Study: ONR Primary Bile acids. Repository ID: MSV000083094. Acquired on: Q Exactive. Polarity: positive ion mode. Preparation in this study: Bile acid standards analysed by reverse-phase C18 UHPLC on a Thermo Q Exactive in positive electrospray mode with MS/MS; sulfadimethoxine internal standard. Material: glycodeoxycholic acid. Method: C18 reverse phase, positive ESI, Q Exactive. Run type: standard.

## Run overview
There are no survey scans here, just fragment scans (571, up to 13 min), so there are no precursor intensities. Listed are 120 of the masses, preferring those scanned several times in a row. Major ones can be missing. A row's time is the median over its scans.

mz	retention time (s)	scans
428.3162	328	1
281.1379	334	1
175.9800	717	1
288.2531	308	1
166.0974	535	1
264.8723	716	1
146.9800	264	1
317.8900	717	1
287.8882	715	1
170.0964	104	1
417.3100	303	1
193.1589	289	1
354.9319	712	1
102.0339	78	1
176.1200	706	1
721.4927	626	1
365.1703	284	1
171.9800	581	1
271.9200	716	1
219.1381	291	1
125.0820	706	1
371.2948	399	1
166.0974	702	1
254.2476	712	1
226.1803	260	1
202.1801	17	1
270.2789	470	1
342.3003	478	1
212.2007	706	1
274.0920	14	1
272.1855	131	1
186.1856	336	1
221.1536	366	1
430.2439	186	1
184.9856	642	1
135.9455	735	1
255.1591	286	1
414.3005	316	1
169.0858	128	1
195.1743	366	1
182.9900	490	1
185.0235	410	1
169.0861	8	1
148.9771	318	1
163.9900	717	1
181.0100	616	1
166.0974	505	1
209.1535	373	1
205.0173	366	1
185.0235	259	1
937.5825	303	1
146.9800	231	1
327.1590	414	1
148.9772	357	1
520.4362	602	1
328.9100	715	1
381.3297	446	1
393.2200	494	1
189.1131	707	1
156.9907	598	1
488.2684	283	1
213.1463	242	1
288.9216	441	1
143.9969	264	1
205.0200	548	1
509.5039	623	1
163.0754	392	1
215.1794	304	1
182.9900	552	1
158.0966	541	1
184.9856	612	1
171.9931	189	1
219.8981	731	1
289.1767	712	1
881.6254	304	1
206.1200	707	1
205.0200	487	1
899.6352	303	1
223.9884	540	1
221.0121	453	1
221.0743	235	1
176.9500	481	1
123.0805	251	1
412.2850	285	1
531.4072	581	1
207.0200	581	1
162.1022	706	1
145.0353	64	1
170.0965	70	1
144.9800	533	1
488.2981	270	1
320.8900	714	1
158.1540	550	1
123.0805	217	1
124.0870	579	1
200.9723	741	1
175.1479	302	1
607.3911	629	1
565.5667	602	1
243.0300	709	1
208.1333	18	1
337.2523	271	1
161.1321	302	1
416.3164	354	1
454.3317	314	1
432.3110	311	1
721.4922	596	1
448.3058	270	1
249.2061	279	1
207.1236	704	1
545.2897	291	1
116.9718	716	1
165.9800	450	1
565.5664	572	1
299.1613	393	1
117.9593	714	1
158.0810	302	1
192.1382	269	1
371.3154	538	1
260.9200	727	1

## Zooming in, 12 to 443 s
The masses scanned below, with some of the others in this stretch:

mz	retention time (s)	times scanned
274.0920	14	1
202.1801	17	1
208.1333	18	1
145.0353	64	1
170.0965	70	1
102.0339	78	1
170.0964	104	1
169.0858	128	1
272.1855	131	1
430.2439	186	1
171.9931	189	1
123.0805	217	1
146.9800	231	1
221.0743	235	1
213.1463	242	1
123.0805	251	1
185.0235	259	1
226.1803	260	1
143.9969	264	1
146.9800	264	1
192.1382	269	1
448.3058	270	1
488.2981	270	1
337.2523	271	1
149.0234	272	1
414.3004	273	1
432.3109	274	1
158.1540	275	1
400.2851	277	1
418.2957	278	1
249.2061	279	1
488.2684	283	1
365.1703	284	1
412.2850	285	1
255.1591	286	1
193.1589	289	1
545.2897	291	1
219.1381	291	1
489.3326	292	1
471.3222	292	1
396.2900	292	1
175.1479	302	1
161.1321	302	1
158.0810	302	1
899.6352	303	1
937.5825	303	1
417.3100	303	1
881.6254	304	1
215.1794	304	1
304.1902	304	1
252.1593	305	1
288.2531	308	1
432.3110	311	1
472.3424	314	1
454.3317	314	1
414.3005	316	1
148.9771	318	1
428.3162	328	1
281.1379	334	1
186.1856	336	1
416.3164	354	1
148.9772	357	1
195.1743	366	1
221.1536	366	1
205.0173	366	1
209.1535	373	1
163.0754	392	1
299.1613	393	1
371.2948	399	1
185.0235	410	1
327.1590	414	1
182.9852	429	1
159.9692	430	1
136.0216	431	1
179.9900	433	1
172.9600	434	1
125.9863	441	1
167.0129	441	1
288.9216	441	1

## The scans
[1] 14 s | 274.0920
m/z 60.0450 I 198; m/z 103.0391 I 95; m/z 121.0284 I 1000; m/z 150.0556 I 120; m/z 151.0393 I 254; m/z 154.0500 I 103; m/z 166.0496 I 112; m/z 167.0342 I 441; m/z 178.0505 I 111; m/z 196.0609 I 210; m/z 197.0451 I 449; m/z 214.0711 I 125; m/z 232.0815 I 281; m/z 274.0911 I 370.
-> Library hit: N-acetylneuraminate; C11H19NO9; [M+H-2H2O]+; CC(O)=NC1C(O)CC(O)(C(=O)O)OC1C(O)C(O)CO.
Assigned peaks: 60.0450 = C2H6NO+; 103.0391 = C4H7O3+; 121.0284 = C7H5O2+; 150.0556 = C8H8NO2+; 151.0393 = C8H7O3+; 154.0500 = C7H8NO3+; 166.0496 = C8H8NO3+; 167.0342 = C8H7O4+; 178.0505 = C9H8NO3+; 196.0609 = C9H10NO4+ loss of C2H6O3; 197.0451 = C9H9O5+ loss of C2H7NO2; 214.0711 = C9H12NO5+ loss of C2H4O2; 232.0815 = C9H14NO6+ loss of C2H2O; 274.0911 = C11H16NO7+ (precursor)

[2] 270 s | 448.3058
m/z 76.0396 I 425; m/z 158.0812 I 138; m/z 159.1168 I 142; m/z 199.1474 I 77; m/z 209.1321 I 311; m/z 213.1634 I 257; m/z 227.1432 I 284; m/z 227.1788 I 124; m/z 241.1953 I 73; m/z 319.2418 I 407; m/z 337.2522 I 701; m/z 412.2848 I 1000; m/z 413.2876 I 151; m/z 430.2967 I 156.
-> Putatively glycocholic acid (C26H43NO6, [M+H-H2O]+): CC(CCC(=O)NCC(=O)O)C1CCC2C3C(O)CC4CC(O)CCC4(C)C3CC(O)C12C.
Assigned peaks: 76.0396 = C2H6NO2+; 158.0812 = C7H12NO3+ (*C(C)CCC(=O)NCC(=O)O); 159.1168 = C12H15+; 199.1474 = C15H19+; 209.1321 = C16H17+; 213.1634 = C16H21+; 227.1432 = C16H19O+; 227.1788 = C17H23+; 241.1953 = C18H25+; 319.2418 = C24H31+; 337.2522 = C24H33O+; 412.2848 = C26H38NO3+ loss of 2 H2O; 430.2967 = C26H40NO4+ loss of H2O

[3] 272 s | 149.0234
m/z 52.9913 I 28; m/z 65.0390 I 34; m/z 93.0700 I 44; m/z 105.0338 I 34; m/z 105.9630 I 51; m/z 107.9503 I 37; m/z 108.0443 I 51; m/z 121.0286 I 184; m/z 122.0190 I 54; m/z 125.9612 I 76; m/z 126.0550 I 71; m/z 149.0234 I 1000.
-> The ion is C8H5O3+.

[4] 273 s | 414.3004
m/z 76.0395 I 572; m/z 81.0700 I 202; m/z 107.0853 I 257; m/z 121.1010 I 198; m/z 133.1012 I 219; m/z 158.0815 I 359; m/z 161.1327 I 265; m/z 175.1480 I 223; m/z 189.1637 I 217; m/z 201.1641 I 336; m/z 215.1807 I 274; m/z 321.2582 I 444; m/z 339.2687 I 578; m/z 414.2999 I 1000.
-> The ion is C26H40NO3+.
Assigned peaks: 76.0395 = C2H6NO2+; 81.0700 = C6H9+; 107.0853 = C8H11+; 121.1010 = C9H13+; 133.1012 = C10H13+; 158.0815 = C7H12NO3+; 161.1327 = C12H17+; 175.1480 = C13H19+; 189.1637 = C14H21+; 201.1641 = C15H21+; 321.2582 = C24H33+ loss of C2H7NO3; 339.2687 = C24H35O+ loss of C2H5NO2; 414.2999 = C26H40NO3+ (precursor)

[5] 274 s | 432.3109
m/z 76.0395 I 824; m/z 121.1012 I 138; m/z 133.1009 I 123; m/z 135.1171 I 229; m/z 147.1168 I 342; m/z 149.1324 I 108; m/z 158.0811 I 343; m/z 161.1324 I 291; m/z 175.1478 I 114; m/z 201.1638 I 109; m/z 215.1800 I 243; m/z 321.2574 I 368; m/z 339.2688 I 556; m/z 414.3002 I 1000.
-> The ion is C26H42NO4+. Class: Steroids and steroid derivatives.
Assigned peaks: 76.0395 = C2H6NO2+; 121.1012 = C9H13+; 133.1009 = C10H13+; 135.1171 = C10H15+; 147.1168 = C11H15+; 149.1324 = C11H17+; 158.0811 = C7H12NO3+; 161.1324 = C12H17+; 175.1478 = C13H19+; 201.1638 = C15H21+; 215.1800 = C16H23+; 321.2574 = C24H33+; 339.2688 = C24H35O+ loss of C2H7NO3; 414.3002 = C26H40NO3+ loss of H2O

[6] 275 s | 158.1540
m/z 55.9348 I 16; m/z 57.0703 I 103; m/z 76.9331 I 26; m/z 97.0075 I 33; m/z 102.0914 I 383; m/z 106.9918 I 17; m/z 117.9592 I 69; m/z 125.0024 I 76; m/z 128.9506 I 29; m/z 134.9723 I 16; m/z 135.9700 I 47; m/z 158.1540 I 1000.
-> Ion C9H20NO+, likely [M+H]+ of C9H19NO; structure open.
Assigned peaks: 57.0703 = C4H9+; 102.0914 = C5H12NO+ loss of C4H8; 158.1540 = C9H20NO+ (precursor)

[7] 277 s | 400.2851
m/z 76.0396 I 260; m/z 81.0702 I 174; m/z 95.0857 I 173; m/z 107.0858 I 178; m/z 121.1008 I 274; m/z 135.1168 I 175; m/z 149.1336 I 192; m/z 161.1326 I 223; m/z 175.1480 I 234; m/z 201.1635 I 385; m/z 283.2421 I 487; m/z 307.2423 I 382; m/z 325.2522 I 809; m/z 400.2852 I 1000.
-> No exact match. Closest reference: Glycoursodeoxycholic acid, CC(CCC(=O)NCC(=O)O)C1CCC2C3C(O)CC4CC(O)CCC4(C)C3CCC12C ([M+H-2H2O]+ 414.3003), shifted by -14.0157 (-CH2). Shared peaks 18, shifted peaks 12. That gives C25H38NO3+. The formula is firmer than the structure.
Assigned peaks: 76.0396 = C2H6NO2+; 81.0702 = C6H9+; 95.0857 = C7H11+; 107.0858 = C8H11+; 121.1008 = C9H13+; 135.1168 = C10H15+; 161.1326 = C12H17+; 175.1480 = C13H19+; 201.1635 = C15H21+; 307.2423 = C23H31+ loss of C2H7NO3; 325.2522 = C23H33O+ loss of C2H5NO2; 400.2852 = C25H38NO3+ (precursor)

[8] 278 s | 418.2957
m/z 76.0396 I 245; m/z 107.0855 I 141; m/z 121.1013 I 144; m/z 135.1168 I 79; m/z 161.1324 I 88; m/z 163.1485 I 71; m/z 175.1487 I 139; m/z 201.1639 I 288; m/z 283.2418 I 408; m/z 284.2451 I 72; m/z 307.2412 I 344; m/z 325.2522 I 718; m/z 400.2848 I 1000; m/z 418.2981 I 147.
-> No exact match. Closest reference: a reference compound, CC(CC(=O)O)C1CCC2C3CC(O)C4CC(O)CCC4(C)C3CCC12C ([M+H-H2O]+ 361.2737), shifted by +57.0215 (+C2H3NO). 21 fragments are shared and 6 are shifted. That gives C25H40NO4+. The link is tentative.
Assigned peaks: 107.0855 = C8H11+; 121.1013 = C9H13+; 135.1168 = C10H15+; 161.1324 = C12H17+; 163.1485 = C12H19+; 175.1487 = C13H19+; 201.1639 = C15H21+; 283.2418 = C21H31+; 307.2412 = C23H31+; 325.2522 = C23H33O+ loss of C2H7NO3; 400.2848 = C25H38NO3+ loss of H2O; 418.2981 = C25H40NO4+ (precursor)

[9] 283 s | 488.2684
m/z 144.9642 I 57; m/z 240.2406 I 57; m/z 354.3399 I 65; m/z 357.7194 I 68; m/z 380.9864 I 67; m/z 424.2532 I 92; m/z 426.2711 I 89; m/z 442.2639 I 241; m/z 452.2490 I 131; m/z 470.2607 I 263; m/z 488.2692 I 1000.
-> Precursor loses CH2O2 to 442.2639, CH2O2 + H2O to 424.2532. Formula: undetermined. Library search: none.

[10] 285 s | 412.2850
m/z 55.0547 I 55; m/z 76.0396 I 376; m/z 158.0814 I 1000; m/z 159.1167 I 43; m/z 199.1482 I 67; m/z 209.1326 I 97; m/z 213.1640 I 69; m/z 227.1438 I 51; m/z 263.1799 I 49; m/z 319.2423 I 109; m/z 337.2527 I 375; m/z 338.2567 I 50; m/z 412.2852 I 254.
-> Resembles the [M+H-2H2O]+ spectrum of Glycoursodeoxycholic acid (CC(CCC(=O)NCC(=O)O)C1CCC2C3C(O)CC4CC(O)CCC4(C)C3CCC12C, m/z 414.3003); the precursor differs by -H2. (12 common, 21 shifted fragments) Ion formula C26H38NO3+. The link is tentative.
Assigned peaks: 76.0396 = C2H6NO2+; 158.0814 = C7H12NO3+; 159.1167 = C12H15+; 199.1482 = C15H19+; 209.1326 = C16H17+; 213.1640 = C16H21+; 227.1438 = C16H19O+; 319.2423 = C24H31+ loss of C2H7NO3; 337.2527 = C24H33O+ loss of C2H5NO2; 412.2852 = C26H38NO3+ (precursor)

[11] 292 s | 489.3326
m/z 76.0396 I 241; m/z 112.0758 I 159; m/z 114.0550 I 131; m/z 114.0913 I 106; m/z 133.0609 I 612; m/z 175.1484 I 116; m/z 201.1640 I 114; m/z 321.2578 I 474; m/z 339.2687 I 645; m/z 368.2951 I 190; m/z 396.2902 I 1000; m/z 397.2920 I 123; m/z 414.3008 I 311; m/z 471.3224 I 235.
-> The ion is C28H45N2O5+.
Assigned peaks: 76.0396 = C2H6NO2+; 112.0758 = C6H10NO+; 114.0550 = C5H8NO2+; 114.0913 = C6H12NO+; 133.0609 = C4H9N2O3+; 175.1484 = C13H19+; 201.1640 = C15H21+; 321.2578 = C24H33+; 339.2687 = C24H35O+; 368.2951 = C25H38NO+; 396.2902 = C26H38NO2+ loss of C2H7NO3; 414.3008 = C26H40NO3+ loss of C2H5NO2; 471.3224 = C28H43N2O4+ loss of H2O

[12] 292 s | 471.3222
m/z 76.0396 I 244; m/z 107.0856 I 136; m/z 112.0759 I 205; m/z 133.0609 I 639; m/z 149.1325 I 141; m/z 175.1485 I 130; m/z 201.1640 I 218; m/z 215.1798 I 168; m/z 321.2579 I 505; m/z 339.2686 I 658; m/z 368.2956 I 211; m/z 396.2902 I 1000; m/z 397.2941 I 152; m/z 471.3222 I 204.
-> The ion is C28H43N2O4+.
Assigned peaks: 76.0396 = C2H6NO2+; 107.0856 = C8H11+; 112.0759 = C6H10NO+; 133.0609 = C4H9N2O3+; 149.1325 = C11H17+; 175.1485 = C13H19+; 201.1640 = C15H21+; 215.1798 = C16H23+; 321.2579 = C24H33+; 339.2686 = C24H35O+; 368.2956 = C25H38NO+; 396.2902 = C26H38NO2+ loss of C2H5NO2; 471.3222 = C28H43N2O4+ (precursor)

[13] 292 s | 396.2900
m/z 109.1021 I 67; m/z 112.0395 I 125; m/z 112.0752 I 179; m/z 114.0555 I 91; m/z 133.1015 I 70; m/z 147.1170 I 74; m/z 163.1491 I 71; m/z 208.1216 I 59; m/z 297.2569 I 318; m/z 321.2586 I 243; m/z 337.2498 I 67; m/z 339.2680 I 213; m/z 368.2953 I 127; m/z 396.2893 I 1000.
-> Ion formula probably C26H38NO2+.
Assigned peaks: 109.1021 = C8H13+; 112.0395 = C5H6NO2+; 112.0752 = C6H10NO+; 114.0555 = C5H8NO2+; 133.1015 = C10H13+; 147.1170 = C11H15+; 163.1491 = C12H19+; 297.2569 = C22H33+ loss of C4H5NO2; 321.2586 = C24H33+ loss of C2H5NO2; 339.2680 = C24H35O+ loss of C2H3NO; 368.2953 = C25H38NO+ loss of CO; 396.2893 = C26H38NO2+ (precursor)

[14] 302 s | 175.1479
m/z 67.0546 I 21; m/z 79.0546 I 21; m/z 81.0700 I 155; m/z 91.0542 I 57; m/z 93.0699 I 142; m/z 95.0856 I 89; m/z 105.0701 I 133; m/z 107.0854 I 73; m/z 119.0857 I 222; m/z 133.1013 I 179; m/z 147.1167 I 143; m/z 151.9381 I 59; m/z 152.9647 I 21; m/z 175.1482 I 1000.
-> The ion is C13H19+.
Assigned peaks: 67.0546 = C5H7+; 79.0546 = C6H7+ loss of C7H12; 81.0700 = C6H9+ loss of C7H10; 91.0542 = C7H7+ loss of C6H12; 93.0699 = C7H9+ loss of C6H10; 95.0856 = C7H11+ loss of C6H8; 105.0701 = C8H9+ loss of C5H10; 107.0854 = C8H11+ loss of C5H8; 119.0857 = C9H11+ loss of C4H8; 133.1013 = C10H13+ loss of C3H6; 147.1167 = C11H15+ loss of C2H4; 175.1482 = C13H19+ (precursor)

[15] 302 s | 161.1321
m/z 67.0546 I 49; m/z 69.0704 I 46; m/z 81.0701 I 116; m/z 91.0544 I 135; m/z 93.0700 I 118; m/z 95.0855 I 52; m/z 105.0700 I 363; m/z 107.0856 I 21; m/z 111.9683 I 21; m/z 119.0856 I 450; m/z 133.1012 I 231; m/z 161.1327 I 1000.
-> The ion is C12H17+.
Assigned peaks: 67.0546 = C5H7+ loss of C7H10; 69.0704 = C5H9+ loss of C7H8; 81.0701 = C6H9+ loss of C6H8; 91.0544 = C7H7+ loss of C5H10; 93.0700 = C7H9+ loss of C5H8; 95.0855 = C7H11+ loss of C5H6; 105.0700 = C8H9+ loss of C4H8; 107.0856 = C8H11+ loss of C4H6; 119.0856 = C9H11+ loss of C3H6; 133.1012 = C10H13+ loss of C2H4; 161.1327 = C12H17+ (precursor)

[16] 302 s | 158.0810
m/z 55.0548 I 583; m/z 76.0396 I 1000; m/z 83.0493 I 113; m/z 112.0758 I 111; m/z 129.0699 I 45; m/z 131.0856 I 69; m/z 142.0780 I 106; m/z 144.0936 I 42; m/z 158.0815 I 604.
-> The ion is C7H12NO3+. Class: Carboxylic acids and derivatives.
Assigned peaks: 55.0548 = C4H7+; 76.0396 = C2H6NO2+ loss of C5H6O; 83.0493 = C5H7O+ loss of C2H5NO2; 112.0758 = C6H10NO+ loss of CH2O2; 158.0815 = C7H12NO3+ (precursor)

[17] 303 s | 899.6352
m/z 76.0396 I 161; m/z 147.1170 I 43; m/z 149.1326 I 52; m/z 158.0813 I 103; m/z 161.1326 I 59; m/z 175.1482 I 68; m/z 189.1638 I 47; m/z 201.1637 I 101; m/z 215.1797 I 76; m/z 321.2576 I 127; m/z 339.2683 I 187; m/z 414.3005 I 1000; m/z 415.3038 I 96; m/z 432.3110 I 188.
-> The ion is C52H87N2O10+.
Assigned peaks: 76.0396 = C2H6NO2+; 147.1170 = C11H15+; 149.1326 = C11H17+; 158.0813 = C7H12NO3+; 161.1326 = C12H17+; 175.1482 = C13H19+; 189.1638 = C14H21+; 201.1637 = C15H21+; 215.1797 = C16H23+; 321.2576 = C24H33+; 339.2683 = C24H35O+; 414.3005 = C26H40NO3+; 432.3110 = C26H42NO4+

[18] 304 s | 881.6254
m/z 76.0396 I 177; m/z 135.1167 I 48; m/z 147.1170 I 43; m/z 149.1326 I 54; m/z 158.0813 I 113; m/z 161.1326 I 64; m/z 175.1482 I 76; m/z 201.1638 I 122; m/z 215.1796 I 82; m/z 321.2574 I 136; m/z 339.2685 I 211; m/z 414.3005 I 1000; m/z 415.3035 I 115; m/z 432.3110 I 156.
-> The ion is C52H85N2O9+. Another ion of the same compound would help confirm this.
Assigned peaks: 76.0396 = C2H6NO2+; 135.1167 = C10H15+; 147.1170 = C11H15+; 149.1326 = C11H17+; 158.0813 = C7H12NO3+; 161.1326 = C12H17+; 175.1482 = C13H19+; 201.1638 = C15H21+; 215.1796 = C16H23+; 321.2574 = C24H33+; 339.2685 = C24H35O+; 414.3005 = C26H40NO3+; 432.3110 = C26H42NO4+

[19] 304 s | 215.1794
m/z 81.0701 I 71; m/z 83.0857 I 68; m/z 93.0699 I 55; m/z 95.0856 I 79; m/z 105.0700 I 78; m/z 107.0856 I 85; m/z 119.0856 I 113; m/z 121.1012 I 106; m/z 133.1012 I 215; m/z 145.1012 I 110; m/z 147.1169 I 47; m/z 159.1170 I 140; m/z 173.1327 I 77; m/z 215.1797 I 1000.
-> The ion is C16H23+.
Assigned peaks: 81.0701 = C6H9+; 83.0857 = C6H11+; 93.0699 = C7H9+; 95.0856 = C7H11+; 105.0700 = C8H9+; 107.0856 = C8H11+; 119.0856 = C9H11+ loss of C7H12; 121.1012 = C9H13+ loss of C7H10; 133.1012 = C10H13+ loss of C6H10; 145.1012 = C11H13+ loss of C5H10; 147.1169 = C11H15+ loss of C5H8; 159.1170 = C12H15+ loss of C4H8; 173.1327 = C13H17+ loss of C3H6; 215.1797 = C16H23+ (precursor)

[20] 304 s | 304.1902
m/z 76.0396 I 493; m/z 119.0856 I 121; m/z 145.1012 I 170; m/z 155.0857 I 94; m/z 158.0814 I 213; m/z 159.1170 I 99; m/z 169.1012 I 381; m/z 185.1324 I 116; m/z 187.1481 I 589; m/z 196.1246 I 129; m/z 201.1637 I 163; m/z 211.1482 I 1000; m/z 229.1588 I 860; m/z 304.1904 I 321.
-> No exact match. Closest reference: 3-hydroxydecanoyl glycine, CCCCCCCC(O)CC(=O)NCC(=O)O ([M+H-H2O]+ 228.1594), shifted by +76.0313 (+C6H4). 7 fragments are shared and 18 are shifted. Ion formula C18H26NO3+. The link is tentative.
Assigned peaks: 76.0396 = C2H6NO2+; 119.0856 = C9H11+; 145.1012 = C11H13+; 155.0857 = C12H11+; 159.1170 = C12H15+; 169.1012 = C13H13+; 185.1324 = C14H17+; 187.1481 = C14H19+; 201.1637 = C15H21+; 211.1482 = C16H19+ loss of C2H7NO3; 229.1588 = C16H21O+ loss of C2H5NO2; 304.1904 = C18H26NO3+ (precursor)

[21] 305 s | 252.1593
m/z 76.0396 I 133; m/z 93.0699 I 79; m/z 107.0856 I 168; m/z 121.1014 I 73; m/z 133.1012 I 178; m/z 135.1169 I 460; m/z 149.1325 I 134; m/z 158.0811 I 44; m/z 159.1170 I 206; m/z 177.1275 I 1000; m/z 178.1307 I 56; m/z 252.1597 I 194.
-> The ion is C14H22NO3+.
Assigned peaks: 76.0396 = C2H6NO2+; 93.0699 = C7H9+; 107.0856 = C8H11+; 121.1014 = C9H13+; 133.1012 = C10H13+; 135.1169 = C10H15+; 149.1325 = C11H17+; 158.0811 = C7H12NO3+ loss of C7H10; 159.1170 = C12H15+ loss of C2H7NO3; 177.1275 = C12H17O+ loss of C2H5NO2; 252.1597 = C14H22NO3+ (precursor)

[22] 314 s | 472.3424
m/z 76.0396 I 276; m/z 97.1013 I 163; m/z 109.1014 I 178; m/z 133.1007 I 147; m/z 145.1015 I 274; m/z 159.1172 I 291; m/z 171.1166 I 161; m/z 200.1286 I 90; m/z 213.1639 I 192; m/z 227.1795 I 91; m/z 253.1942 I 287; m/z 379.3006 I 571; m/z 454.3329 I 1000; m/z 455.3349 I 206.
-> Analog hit: glycocholic acid | CC(CCC(=O)NCC(=O)O)C1CCC2C3C(O)CC4CC(O)CCC4(C)C3CC(O)C12C | [M+H-2H2O]+ | delta +42.0470 | +C3H6. (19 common, 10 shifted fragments) Ion formula C29H46NO4+. The link is tentative.
Assigned peaks: 76.0396 = C2H6NO2+; 109.1014 = C8H13+; 133.1007 = C10H13+; 145.1015 = C11H13+; 159.1172 = C12H15+; 171.1166 = C13H15+; 200.1286 = C10H18NO3+; 213.1639 = C16H21+; 227.1795 = C17H23+; 379.3006 = C27H39O+ loss of C2H7NO3; 454.3329 = C29H44NO3+ loss of H2O

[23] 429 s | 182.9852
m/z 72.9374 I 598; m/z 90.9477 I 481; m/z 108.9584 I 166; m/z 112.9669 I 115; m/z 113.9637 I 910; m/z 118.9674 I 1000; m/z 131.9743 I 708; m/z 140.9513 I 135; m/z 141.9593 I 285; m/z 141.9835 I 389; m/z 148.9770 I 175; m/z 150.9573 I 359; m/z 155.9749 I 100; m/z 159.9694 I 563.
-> Likely inorganic or metal-containing ion.

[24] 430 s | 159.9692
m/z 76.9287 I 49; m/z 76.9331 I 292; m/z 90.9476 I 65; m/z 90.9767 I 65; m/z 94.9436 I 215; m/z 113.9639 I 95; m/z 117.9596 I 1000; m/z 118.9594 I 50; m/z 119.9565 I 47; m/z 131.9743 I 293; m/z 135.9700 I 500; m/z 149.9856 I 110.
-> Likely inorganic or metal-containing ion.

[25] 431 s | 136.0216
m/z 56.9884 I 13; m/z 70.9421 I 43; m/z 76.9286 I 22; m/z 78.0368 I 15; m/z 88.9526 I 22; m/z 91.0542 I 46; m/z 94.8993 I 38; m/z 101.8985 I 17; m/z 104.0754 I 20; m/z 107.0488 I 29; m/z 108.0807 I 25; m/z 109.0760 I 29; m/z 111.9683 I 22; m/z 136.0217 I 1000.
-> Likely inorganic or metal-containing ion. A better scan would help confirm this.

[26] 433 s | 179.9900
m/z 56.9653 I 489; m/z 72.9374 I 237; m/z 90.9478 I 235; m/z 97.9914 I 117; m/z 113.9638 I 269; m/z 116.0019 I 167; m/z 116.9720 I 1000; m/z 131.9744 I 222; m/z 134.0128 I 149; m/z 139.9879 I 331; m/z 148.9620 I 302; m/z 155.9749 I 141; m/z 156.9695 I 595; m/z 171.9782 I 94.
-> Likely inorganic or metal-containing ion.

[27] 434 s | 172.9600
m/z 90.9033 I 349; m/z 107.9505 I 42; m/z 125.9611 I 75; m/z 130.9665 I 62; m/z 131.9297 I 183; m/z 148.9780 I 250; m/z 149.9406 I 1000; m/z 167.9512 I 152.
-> Likely inorganic or metal-containing ion.

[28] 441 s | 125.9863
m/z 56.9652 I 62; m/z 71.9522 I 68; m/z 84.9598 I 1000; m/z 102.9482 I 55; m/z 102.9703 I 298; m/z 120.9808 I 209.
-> Likely inorganic or metal-containing ion.

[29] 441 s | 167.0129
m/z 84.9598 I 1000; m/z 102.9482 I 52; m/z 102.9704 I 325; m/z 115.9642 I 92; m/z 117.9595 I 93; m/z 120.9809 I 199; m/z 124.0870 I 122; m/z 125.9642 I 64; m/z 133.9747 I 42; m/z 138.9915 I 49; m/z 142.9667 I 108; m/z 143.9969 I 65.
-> Likely inorganic or metal-containing ion.

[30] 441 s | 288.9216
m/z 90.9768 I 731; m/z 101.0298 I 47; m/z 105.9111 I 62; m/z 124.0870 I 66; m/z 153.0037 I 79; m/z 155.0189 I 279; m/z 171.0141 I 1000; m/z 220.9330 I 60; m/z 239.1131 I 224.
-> Likely inorganic or metal-containing ion. A better scan would help confirm this.

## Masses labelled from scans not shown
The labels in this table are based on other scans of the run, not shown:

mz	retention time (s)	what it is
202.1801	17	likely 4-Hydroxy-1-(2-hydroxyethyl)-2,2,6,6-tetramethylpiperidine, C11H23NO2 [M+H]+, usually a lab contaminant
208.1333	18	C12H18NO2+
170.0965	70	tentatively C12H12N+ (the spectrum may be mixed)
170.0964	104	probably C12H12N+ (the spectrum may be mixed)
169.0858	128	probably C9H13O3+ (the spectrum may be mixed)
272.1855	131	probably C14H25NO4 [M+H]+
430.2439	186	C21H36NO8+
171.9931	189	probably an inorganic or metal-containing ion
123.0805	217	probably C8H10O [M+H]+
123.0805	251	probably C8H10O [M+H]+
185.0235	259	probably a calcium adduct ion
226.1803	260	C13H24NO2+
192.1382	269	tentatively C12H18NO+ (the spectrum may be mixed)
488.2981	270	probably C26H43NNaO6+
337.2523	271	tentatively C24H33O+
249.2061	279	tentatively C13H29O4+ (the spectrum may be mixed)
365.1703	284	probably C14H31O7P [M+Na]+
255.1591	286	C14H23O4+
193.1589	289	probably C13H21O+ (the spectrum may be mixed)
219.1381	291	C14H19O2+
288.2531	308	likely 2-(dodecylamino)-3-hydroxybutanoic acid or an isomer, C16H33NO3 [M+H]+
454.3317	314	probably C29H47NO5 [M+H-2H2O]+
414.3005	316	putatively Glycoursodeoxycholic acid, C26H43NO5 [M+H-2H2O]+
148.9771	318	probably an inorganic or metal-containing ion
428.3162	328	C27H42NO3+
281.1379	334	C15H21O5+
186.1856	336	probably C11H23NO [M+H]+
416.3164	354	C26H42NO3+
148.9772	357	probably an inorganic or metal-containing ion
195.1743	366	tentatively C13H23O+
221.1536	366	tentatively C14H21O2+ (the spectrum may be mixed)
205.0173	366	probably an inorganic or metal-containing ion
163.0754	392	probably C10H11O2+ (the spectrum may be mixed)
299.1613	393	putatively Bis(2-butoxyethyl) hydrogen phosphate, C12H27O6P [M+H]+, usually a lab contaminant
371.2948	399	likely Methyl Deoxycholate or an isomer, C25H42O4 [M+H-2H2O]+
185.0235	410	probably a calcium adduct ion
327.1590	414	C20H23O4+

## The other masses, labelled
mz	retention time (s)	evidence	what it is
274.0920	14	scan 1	putatively N-acetylneuraminate, C11H19NO9 [M+H-2H2O]+
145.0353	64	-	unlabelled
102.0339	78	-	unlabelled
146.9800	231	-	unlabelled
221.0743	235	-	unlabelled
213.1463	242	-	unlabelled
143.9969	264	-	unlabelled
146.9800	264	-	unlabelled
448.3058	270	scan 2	putatively glycocholic acid, C26H43NO6 [M+H-H2O]+
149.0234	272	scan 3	probably C8H5O3+
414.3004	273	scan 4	C26H40NO3+
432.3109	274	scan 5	C26H42NO4+
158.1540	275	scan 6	probably C9H19NO [M+H]+
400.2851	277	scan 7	C25H38NO3+
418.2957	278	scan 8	C25H40NO4+
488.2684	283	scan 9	unlabelled
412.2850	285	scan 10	C26H38NO3+
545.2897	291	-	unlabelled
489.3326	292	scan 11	C28H45N2O5+
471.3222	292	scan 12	C28H43N2O4+
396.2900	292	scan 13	tentatively C26H38NO2+
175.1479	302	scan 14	C13H19+
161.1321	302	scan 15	C12H17+
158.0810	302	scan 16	C7H12NO3+
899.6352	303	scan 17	C52H87N2O10+
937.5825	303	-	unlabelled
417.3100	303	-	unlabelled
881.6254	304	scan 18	probably C52H85N2O9+
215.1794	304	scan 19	C16H23+
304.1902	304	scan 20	C18H26NO3+
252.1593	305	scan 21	C14H22NO3+
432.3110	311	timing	probably [M+H-H2O]+ of the molecule that gives 414.3005 (putatively Glycoursodeoxycholic acid)
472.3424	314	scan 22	C29H46NO4+
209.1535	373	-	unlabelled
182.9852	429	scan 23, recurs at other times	probably an inorganic or metal-containing ion (perhaps background, or a peak's tail)
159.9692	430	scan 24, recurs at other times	probably an inorganic or metal-containing ion (perhaps background, or a peak's tail)
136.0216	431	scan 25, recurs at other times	probably an inorganic or metal-containing ion (perhaps background, or a peak's tail)
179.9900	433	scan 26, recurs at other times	probably an inorganic or metal-containing ion (perhaps background, or a peak's tail)
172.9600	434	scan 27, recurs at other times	probably an inorganic or metal-containing ion (perhaps background, or a peak's tail)
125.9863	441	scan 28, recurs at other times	probably an inorganic or metal-containing ion (perhaps background, or a peak's tail)
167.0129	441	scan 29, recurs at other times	probably an inorganic or metal-containing ion (perhaps background, or a peak's tail)
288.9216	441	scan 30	probably an inorganic or metal-containing ion

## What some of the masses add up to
- At 316 s, 2 masses probably come from one molecule, putatively Glycoursodeoxycholic acid (C26H43NO5): 414.3005 [M+H-2H2O]+ and 432.3110 [M+H-H2O]+.